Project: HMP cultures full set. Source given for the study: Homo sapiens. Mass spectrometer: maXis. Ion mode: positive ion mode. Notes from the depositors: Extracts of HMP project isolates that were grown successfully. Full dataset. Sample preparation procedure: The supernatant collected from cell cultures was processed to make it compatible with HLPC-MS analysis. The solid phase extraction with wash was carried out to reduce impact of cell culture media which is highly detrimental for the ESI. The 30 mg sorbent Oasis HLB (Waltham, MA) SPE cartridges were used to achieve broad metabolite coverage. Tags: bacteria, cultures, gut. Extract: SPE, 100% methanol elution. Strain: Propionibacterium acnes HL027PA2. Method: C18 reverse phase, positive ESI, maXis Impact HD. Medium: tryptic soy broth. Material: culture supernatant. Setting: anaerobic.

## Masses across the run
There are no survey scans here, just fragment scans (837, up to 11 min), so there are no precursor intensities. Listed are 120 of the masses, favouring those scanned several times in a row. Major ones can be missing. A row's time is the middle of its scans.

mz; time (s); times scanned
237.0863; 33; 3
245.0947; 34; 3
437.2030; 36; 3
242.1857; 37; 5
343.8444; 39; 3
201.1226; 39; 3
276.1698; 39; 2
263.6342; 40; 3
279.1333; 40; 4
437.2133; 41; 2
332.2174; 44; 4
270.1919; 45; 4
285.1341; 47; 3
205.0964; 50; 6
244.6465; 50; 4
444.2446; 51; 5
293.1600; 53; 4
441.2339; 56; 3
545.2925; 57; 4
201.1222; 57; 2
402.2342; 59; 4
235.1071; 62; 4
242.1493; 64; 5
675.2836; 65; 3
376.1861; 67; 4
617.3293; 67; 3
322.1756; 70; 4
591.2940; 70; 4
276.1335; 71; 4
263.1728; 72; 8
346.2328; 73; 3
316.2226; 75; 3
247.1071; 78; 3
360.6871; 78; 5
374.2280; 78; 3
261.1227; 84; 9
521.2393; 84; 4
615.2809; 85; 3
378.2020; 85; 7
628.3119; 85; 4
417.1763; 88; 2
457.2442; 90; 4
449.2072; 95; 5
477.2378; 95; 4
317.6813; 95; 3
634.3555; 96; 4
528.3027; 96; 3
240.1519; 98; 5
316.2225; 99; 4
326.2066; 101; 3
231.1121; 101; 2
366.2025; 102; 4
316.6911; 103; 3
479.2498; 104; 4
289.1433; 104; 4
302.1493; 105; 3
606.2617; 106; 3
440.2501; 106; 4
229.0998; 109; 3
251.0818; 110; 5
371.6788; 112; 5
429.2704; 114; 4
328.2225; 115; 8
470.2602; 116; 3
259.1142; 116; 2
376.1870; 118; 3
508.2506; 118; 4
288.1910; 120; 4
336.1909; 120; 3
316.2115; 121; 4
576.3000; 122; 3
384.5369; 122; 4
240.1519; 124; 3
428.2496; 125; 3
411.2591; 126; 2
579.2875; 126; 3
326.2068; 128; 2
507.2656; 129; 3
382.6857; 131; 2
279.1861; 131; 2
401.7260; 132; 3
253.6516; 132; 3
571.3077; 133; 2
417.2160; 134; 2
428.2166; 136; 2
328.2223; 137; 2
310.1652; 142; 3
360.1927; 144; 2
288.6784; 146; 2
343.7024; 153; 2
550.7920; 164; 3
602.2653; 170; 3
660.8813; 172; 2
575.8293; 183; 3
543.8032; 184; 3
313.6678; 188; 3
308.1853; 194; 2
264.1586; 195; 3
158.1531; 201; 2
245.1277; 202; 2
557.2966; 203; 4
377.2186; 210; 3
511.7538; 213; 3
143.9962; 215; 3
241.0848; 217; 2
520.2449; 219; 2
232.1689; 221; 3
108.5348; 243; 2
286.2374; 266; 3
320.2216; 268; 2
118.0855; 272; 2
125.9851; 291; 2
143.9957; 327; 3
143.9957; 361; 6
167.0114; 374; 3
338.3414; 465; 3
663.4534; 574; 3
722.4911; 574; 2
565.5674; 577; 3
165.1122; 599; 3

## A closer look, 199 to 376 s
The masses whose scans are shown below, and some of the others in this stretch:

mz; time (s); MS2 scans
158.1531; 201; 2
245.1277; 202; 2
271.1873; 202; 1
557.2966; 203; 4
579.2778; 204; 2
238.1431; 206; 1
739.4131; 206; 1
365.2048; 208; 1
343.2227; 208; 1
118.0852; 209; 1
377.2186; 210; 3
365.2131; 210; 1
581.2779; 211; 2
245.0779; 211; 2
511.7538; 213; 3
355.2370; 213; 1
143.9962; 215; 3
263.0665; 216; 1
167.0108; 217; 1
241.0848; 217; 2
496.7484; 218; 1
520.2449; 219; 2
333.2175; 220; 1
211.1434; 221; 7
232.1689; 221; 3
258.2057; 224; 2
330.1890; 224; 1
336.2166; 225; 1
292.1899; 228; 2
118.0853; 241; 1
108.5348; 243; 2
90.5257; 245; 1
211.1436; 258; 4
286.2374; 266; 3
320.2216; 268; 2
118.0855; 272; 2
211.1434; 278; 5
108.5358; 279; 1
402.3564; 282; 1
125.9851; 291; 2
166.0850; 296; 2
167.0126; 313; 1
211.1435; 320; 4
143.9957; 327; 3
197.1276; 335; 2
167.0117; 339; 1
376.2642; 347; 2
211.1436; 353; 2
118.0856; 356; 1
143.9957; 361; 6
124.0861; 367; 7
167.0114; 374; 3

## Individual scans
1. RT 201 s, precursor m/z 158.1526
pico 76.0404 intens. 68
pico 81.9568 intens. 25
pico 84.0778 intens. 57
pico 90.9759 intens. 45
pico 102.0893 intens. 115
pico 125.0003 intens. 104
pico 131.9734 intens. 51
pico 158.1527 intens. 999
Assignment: Best ion formula, uncertain: C9H20NO+. This scan alone may not settle the call.

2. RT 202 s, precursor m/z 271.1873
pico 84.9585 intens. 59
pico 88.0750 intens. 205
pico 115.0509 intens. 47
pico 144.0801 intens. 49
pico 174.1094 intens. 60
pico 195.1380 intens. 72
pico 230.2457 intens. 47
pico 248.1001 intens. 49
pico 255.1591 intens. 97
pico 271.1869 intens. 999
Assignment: No formula scored well. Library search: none.

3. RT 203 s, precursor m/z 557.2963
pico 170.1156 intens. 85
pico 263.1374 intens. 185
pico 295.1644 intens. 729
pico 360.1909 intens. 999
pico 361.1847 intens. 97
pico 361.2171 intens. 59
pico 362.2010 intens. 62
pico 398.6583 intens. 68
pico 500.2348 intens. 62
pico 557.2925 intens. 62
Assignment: Best ion formula, uncertain: C29H41N4O7+. Confidence 0.59.
Peak formulas, by exact mass:
- m/z 170.1156 C9H16NO2+
- m/z 263.1374 C14H19N2O3+
- m/z 295.1644 C15H23N2O4+
- m/z 361.1847 C18H25N4O4+ loss of C11H16O3
- m/z 500.2348 C26H34N3O7+ loss of C3H7N
- m/z 557.2925 precursor

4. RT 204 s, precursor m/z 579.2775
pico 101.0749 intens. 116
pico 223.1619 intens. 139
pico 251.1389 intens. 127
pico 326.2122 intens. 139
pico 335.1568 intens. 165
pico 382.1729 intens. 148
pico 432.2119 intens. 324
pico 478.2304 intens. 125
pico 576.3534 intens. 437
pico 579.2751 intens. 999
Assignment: Best ion formula, uncertain: C29H40N4NaO7+. This ion alone may not settle the call. Confidence 0.75.

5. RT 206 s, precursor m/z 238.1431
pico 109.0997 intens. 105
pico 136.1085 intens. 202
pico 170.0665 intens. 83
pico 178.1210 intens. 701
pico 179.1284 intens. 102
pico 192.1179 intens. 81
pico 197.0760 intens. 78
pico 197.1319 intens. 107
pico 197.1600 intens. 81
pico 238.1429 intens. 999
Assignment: Ion C13H20NO3+, likely [M+H]+ of C13H19NO3; structure open. Confidence 0.80.
Peak formulas, by exact mass:
- m/z 109.0997 C8H13+ loss of C5H7NO3
- m/z 178.1210 C11H16NO+ loss of C2H4O2
- m/z 179.1284 C11H17NO+•
- m/z 238.1429 precursor

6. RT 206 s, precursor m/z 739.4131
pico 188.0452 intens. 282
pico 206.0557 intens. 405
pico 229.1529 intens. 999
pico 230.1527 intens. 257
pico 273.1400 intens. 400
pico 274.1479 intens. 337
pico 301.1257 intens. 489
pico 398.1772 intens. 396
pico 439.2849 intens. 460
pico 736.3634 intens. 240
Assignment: Ion C37H55N8O8+, likely [M+H]+ of C37H54N8O8; structure open. This scan alone may not settle the call. Confidence 0.77.
Peak formulas, by exact mass:
- m/z 188.0452 C9H6N3O2+
- m/z 206.0557 C9H8N3O3+
- m/z 229.1529 C11H21N2O3+
- m/z 230.1527 C15H20NO+

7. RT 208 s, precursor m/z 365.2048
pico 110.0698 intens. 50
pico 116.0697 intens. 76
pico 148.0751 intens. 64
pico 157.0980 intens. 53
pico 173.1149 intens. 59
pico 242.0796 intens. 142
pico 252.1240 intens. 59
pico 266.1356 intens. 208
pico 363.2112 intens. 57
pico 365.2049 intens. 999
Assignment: Composition C17H30N2NaO5+; not identified further. This ion alone may not settle the call.

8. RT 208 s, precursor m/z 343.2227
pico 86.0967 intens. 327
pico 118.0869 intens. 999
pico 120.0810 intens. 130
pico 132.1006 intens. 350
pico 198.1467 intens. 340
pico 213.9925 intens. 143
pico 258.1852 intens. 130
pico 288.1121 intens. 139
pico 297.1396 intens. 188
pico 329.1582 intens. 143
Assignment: Best ion formula, uncertain: C17H31N2O5+.

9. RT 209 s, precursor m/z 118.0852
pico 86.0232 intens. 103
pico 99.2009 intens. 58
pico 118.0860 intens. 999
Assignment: Best ion formula, uncertain: C5H12NO2+. This scan alone may not settle the call.

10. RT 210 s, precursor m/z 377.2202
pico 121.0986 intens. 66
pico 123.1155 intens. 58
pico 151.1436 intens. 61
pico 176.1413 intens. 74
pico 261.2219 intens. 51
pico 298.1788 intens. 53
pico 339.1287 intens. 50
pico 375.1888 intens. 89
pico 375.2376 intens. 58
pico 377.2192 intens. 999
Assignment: Best ion formula, uncertain: C22H30N2NaO2+. This ion alone may not settle the call.

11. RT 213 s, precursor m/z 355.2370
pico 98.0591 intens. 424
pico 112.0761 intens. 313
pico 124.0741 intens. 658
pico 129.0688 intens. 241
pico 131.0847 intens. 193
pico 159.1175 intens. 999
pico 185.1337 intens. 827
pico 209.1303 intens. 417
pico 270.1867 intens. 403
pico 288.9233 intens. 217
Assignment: Best ion formula, uncertain: C22H31N2O2+. This scan alone may not settle the call.

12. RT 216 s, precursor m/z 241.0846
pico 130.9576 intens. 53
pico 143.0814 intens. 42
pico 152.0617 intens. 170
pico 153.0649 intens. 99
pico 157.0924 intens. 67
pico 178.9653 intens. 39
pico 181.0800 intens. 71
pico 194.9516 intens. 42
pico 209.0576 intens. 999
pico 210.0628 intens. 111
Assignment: Composition C15H13O3+; not identified further. This scan alone may not settle the call. Confidence 0.96.
Peak formulas, by exact mass:
- m/z 152.0617 C12H8+•
- m/z 209.0576 C14H9O2+ loss of CH4O

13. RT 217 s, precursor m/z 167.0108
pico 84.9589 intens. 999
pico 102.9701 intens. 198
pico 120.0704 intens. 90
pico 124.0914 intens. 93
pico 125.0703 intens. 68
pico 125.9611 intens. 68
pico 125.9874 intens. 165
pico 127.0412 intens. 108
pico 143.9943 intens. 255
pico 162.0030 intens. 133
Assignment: Reads as inorganic or metal-containing ion. Confidence 0.80.

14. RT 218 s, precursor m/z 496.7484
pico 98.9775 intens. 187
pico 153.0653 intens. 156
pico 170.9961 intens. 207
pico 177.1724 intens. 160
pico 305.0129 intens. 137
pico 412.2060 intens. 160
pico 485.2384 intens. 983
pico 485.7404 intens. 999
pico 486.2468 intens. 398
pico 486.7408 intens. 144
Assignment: No formula scored well. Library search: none.

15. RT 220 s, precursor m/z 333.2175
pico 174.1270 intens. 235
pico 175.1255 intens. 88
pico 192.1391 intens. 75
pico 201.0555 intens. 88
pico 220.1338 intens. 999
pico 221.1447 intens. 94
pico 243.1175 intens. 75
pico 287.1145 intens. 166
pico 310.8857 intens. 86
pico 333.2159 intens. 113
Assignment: Ion C19H29N2O3+, likely [M+H]+ of C19H28N2O3; structure open.

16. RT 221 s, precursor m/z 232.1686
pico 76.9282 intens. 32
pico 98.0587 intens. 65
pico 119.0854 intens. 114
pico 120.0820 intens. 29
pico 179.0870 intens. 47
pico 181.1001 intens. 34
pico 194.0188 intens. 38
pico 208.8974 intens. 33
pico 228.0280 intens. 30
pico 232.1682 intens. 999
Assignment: Best ion formula, uncertain: C15H22NO+.

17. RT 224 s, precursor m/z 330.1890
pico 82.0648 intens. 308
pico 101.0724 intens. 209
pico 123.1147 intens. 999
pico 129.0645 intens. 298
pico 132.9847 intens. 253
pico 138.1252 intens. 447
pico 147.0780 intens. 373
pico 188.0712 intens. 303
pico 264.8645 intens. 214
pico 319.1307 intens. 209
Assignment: Best ion formula, uncertain: C16H28NO6+. This scan alone may not settle the call. Much of the strong signal is not assigned to this ion.

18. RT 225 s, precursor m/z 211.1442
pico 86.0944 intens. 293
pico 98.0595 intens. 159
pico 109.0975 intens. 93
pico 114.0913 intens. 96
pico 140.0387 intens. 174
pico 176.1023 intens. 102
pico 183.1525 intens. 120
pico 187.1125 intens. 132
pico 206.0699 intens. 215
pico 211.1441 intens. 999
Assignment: Best ion formula, uncertain: C11H19N2O2+.

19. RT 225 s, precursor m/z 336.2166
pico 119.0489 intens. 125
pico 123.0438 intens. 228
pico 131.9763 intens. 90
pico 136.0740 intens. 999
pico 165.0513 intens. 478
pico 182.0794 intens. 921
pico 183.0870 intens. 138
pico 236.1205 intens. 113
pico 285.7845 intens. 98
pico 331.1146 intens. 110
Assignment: [M+H]+ of C19H29NO4; a weak lead is C10:0 N-Acyl Tyrosine, CCCCCCCCCC(=O)NC(Cc1ccc(O)cc1)C(=O)O or something close to it. This scan alone may not settle the call. Confidence 0.69.
Peak formulas, by exact mass:
- m/z 119.0489 C8H7O+
- m/z 123.0438 C7H7O2+
- m/z 136.0740 C8H10NO+
- m/z 182.0794 C9H12NO3+ loss of C10H18O
- m/z 183.0870 C9H13NO3+•
Candidates for C19H29NO4 [M+H]+, with the chance of each:
- C10:0 N-Acyl Tyrosine, CCCCCCCCCC(=O)NC(Cc1ccc(O)cc1)C(=O)O 0.39
- not listed 0.61

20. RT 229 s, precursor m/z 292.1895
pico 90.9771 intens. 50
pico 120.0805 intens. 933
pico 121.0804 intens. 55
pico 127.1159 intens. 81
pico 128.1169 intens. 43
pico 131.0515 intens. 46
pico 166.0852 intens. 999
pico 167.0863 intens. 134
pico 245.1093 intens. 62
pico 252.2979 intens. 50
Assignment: [M+H]+ of C17H25NO3; a weak lead is Phe-C8:0, CCCCCCCC(=O)NC(Cc1ccccc1)C(=O)O or something close to it. This scan alone may not settle the call. Confidence 0.68.
Peak formulas, by exact mass:
- m/z 120.0805 C8H10N+ loss of C9H16O3
- m/z 166.0852 C9H12NO2+ loss of C8H14O
Candidates for C17H25NO3 [M+H]+, with the chance of each:
- Phe-C8:0, CCCCCCCC(=O)NC(Cc1ccccc1)C(=O)O 0.37
- CC(C)CCCCC(=O)NC(Cc1ccccc1)C(=O)O (in silico) 0.03
- not listed 0.60

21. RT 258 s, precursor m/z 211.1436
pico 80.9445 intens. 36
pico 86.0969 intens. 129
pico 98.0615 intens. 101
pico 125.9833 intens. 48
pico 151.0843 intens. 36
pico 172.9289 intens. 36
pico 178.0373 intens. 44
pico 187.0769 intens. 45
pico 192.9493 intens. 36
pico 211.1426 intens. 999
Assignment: Ion C11H19N2O2+, likely [M+H]+ of C11H18N2O2; structure open.

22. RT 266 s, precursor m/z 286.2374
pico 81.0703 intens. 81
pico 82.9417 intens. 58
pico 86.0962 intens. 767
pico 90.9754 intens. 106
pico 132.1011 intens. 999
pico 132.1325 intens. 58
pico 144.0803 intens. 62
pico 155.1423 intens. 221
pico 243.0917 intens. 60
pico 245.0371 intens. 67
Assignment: [M+H]+ of C16H31NO3; a weak lead is Leu-C10:0, CCCCCCCCCC(=O)NC(CC(C)C)C(=O)O or something close to it. This scan alone may not settle the call. Confidence 0.60.
Peak formulas, by exact mass:
- m/z 81.0703 C6H9+
- m/z 86.0962 C5H12N+
- m/z 132.1011 C6H14NO2+ loss of C10H18O
- m/z 155.1423 C10H19O+ loss of C6H13NO2
Candidates for C16H31NO3 [M+H]+, with the chance of each:
- Leu-C10:0, CCCCCCCCCC(=O)NC(CC(C)C)C(=O)O 0.39
- 2-(decanoylamino)hexanoic acid, CCCCCCCCCC(=O)NC(CCCC)C(=O)O 0.06
- 2-(decanoylamino)-3-methylpentanoic acid, CCCCCCCCCC(=O)NC(C(=O)O)C(C)CC (in silico) 0.04
- not listed 0.51

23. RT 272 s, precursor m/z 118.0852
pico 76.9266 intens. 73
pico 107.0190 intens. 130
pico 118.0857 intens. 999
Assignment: Best ion formula, uncertain: C5H12NO2+. This scan alone may not settle the call.

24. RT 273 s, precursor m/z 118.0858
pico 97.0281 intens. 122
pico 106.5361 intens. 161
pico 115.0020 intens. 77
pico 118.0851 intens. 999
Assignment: Composition C5H12NO2+; not identified further. This scan alone may not settle the call.

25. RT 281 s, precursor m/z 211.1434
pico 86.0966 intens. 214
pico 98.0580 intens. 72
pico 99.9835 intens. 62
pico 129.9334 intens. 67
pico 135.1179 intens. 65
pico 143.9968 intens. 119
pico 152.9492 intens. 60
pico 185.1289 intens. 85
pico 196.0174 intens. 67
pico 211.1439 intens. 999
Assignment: Ion C11H19N2O2+, likely [M+H]+ of C11H18N2O2; structure open.

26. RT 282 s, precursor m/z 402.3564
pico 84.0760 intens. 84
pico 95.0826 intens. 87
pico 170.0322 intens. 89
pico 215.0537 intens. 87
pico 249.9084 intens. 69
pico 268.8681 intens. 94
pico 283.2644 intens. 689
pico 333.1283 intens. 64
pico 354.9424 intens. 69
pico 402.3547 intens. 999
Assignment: Best ion formula, uncertain: C23H48NO4+. This scan alone may not settle the call.

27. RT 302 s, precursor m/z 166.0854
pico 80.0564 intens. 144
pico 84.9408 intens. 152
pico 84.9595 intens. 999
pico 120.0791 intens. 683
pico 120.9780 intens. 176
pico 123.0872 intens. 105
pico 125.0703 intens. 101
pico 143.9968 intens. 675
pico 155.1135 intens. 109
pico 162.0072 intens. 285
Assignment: Composition C9H12NO2+; not identified further. Much of the strong signal is not assigned to this ion.

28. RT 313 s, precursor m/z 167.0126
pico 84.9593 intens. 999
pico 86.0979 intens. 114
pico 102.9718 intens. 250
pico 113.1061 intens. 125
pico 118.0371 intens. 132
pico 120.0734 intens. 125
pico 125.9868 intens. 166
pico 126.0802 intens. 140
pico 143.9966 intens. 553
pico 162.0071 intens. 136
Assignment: Reads as inorganic or metal-containing ion. Confidence 0.80.

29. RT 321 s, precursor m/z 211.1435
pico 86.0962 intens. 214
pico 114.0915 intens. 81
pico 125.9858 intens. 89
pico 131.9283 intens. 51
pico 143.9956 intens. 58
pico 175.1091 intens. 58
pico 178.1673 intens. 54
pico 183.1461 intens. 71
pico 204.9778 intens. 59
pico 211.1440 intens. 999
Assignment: Ion C11H19N2O2+, likely [M+H]+ of C11H18N2O2; structure open.

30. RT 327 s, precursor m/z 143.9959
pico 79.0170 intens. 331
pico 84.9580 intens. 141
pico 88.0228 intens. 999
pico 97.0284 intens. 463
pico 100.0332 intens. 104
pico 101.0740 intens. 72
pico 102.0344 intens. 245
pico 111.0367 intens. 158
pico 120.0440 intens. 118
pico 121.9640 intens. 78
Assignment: Low-mass fragments fit 79.0170 C5H3O+. No formula scored well. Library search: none.

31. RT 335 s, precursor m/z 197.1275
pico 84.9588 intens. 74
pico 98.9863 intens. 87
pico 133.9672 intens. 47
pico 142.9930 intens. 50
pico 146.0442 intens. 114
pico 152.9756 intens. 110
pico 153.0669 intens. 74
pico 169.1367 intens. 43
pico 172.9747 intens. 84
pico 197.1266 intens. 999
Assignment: Best ion formula, uncertain: C10H17N2O2+. This scan alone may not settle the call.

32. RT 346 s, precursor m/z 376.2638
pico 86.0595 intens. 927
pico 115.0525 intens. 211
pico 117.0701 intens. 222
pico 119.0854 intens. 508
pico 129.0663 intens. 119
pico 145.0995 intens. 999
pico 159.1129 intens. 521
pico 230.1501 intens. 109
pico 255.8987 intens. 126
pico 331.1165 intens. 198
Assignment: Ion C26H34NO+, likely [M+H]+ of C26H33NO; structure open. This scan alone may not settle the call. Confidence 0.82.
Peak formulas, by exact mass:
- m/z 86.0595 C4H8NO+
- m/z 115.0525 C9H7+
- m/z 117.0701 C9H9+
- m/z 119.0854 C9H11+
- m/z 145.0995 C11H13+

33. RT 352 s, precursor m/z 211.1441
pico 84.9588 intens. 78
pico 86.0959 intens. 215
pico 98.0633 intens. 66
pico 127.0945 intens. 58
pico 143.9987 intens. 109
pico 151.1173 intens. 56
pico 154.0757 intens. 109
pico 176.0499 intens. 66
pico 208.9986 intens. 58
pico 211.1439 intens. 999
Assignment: Ion C11H19N2O2+, likely [M+H]+ of C11H18N2O2; structure open.

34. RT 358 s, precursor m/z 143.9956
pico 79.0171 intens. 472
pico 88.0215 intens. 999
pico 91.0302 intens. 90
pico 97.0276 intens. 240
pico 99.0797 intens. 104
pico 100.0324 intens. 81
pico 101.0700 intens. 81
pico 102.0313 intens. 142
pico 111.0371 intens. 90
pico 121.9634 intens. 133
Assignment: Low-mass fragments fit 79.0171 C5H3O+. No formula scored well. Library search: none.

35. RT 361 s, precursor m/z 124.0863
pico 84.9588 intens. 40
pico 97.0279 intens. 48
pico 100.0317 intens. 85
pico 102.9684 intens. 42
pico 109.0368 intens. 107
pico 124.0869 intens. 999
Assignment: Composition C6H10N3+; not identified further. This scan alone may not settle the call.

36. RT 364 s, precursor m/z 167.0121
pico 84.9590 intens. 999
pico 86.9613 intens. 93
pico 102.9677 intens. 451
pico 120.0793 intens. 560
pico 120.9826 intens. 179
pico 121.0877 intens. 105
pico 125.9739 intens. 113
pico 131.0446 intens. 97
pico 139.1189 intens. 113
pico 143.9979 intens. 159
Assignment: Likely calcium adduct ion: CaC5H7N2O2+. Confidence 0.86.

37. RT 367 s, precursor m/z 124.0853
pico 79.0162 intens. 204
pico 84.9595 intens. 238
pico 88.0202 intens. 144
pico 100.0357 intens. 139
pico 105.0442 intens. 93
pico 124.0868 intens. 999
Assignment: Reads as inorganic or metal-containing ion. This scan alone may not settle the call. Confidence 0.68.

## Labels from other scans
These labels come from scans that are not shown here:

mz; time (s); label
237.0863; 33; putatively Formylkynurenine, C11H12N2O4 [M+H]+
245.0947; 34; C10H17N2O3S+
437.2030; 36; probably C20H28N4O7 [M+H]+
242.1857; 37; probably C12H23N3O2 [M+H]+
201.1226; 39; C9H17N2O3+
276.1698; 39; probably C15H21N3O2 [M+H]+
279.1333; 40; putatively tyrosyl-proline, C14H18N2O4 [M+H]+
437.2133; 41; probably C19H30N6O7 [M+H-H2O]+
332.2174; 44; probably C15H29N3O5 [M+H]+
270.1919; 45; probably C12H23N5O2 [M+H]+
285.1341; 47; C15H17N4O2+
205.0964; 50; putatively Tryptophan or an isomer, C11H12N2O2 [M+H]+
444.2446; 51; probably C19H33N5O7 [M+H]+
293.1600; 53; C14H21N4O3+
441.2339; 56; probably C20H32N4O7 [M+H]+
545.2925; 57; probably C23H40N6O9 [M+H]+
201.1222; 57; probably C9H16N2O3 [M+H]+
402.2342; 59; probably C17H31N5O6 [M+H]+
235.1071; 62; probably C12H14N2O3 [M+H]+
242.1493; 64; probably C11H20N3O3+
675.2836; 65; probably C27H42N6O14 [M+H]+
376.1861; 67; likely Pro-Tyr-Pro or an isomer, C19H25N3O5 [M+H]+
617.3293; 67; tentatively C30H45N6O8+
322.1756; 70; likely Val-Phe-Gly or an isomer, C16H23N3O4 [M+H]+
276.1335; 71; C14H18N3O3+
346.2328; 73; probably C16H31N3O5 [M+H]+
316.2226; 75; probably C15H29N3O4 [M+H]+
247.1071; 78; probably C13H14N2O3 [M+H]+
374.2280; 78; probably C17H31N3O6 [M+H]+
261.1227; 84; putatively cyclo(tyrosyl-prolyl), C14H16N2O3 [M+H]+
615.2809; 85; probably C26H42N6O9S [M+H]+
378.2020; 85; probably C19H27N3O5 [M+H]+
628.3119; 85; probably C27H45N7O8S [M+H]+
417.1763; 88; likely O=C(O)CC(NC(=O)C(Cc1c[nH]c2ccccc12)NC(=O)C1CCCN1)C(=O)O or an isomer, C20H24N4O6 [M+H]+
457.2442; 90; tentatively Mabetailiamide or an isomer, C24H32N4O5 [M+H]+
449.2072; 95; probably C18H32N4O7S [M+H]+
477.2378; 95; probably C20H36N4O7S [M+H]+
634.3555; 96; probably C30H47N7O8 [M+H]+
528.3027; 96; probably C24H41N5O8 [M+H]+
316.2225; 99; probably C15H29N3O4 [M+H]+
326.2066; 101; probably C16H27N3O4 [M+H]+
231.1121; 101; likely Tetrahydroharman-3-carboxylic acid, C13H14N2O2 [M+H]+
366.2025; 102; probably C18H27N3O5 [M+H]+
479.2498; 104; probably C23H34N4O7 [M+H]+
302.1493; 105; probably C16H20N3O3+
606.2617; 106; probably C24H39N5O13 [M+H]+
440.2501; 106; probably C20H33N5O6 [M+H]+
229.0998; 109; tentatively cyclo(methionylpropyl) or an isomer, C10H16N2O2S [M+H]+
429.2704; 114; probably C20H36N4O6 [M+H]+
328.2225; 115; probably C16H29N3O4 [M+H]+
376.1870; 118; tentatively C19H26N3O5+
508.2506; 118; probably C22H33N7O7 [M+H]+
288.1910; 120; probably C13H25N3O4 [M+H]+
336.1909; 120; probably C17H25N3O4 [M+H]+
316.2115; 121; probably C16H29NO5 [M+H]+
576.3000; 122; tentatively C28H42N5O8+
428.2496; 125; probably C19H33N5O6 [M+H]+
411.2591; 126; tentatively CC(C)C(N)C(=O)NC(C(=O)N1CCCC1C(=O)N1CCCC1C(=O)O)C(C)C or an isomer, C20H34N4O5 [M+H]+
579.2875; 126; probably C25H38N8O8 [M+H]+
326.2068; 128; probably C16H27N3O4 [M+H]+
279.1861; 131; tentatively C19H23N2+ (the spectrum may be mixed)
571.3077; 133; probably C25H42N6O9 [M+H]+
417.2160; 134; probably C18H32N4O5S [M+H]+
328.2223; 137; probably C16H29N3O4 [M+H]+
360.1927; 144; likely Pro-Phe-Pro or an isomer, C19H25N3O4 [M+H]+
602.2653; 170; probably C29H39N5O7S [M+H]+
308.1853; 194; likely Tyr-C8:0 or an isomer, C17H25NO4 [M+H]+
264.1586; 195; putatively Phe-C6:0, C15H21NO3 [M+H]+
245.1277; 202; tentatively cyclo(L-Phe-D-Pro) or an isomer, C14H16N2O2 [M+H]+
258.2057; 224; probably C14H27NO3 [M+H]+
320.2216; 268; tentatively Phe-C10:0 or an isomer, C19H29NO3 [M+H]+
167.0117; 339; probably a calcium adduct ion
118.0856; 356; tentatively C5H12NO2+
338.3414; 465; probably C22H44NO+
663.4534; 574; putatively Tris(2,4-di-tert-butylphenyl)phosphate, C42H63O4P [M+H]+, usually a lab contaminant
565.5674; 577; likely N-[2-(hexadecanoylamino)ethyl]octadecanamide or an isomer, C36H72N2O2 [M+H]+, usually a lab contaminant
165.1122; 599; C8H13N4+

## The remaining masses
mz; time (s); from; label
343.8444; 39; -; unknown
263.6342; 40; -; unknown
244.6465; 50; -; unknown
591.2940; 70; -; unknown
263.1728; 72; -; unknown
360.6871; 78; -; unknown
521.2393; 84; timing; probably [2M+H]+ of the molecule that gives 261.1227 (putatively cyclo(tyrosyl-prolyl))
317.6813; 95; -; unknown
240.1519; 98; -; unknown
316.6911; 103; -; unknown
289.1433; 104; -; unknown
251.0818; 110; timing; probably [M+Na]+ of the molecule that gives 229.0998 (tentatively cyclo(methionylpropyl) or an isomer)
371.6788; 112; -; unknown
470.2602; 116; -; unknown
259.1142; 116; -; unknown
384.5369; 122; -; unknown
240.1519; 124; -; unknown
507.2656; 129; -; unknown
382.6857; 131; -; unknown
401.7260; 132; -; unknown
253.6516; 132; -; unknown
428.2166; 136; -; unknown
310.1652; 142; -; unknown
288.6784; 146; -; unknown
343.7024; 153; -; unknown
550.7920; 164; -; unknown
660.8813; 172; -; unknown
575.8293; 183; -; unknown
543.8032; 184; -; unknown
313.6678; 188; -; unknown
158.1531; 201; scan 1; tentatively C9H20NO+
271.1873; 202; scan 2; unknown
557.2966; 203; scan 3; tentatively C29H41N4O7+
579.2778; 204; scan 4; tentatively C29H40N4NaO7+
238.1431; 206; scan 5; probably C13H19NO3 [M+H]+
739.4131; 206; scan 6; probably C37H54N8O8 [M+H]+
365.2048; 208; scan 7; probably C17H30N2NaO5+
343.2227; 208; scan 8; tentatively C17H31N2O5+
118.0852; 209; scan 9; tentatively C5H12NO2+
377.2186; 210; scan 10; tentatively C22H30N2NaO2+
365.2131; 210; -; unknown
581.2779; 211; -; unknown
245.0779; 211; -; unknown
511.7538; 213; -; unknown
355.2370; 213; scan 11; tentatively C22H31N2O2+
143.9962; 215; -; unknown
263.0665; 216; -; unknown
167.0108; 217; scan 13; probably an inorganic or metal-containing ion
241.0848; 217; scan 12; probably C15H13O3+
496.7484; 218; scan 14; unknown
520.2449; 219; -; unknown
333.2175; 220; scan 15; probably C19H28N2O3 [M+H]+
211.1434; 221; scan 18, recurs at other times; tentatively C11H19N2O2+ (perhaps background, or a peak's tail)
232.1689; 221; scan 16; tentatively C15H22NO+
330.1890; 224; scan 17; tentatively C16H28NO6+ (the spectrum may be mixed)
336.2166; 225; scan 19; tentatively C10:0 N-Acyl Tyrosine or an isomer, C19H29NO4 [M+H]+
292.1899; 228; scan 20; tentatively Phe-C8:0 or an isomer, C17H25NO3 [M+H]+
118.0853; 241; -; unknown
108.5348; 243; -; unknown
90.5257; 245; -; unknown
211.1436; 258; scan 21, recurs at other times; probably C11H18N2O2 [M+H]+ (perhaps background, or a peak's tail)
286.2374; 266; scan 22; tentatively Leu-C10:0 or an isomer, C16H31NO3 [M+H]+
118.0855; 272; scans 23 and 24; tentatively C5H12NO2+
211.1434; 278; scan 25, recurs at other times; probably C11H18N2O2 [M+H]+ (perhaps background, or a peak's tail)
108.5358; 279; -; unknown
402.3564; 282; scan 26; tentatively C23H48NO4+
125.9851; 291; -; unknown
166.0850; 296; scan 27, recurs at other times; probably C9H12NO2+ (the spectrum may be mixed) (perhaps background, or a peak's tail)
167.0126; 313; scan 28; probably an inorganic or metal-containing ion
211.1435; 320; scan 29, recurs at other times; probably C11H18N2O2 [M+H]+ (perhaps background, or a peak's tail)
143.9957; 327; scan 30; unknown
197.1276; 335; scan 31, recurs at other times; tentatively C10H17N2O2+ (perhaps background, or a peak's tail)
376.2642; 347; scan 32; probably C26H33NO [M+H]+
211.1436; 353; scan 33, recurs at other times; probably C11H18N2O2 [M+H]+ (perhaps background, or a peak's tail)
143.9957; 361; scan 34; unknown
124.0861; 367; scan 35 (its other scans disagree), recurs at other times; probably C6H10N3+ (perhaps background, or a peak's tail)
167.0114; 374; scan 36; probably a calcium adduct ion
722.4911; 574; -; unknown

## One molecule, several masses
- At 84 s, 2 masses probably come from one molecule, putatively cyclo(tyrosyl-prolyl) (C14H16N2O3): 261.1227 [M+H]+ and 521.2393 [2M+H]+.
- At 109 s, 2 masses probably come from one molecule, tentatively cyclo(methionylpropyl) or an isomer (C10H16N2O2S): 229.0998 [M+H]+ and 251.0818 [M+Na]+.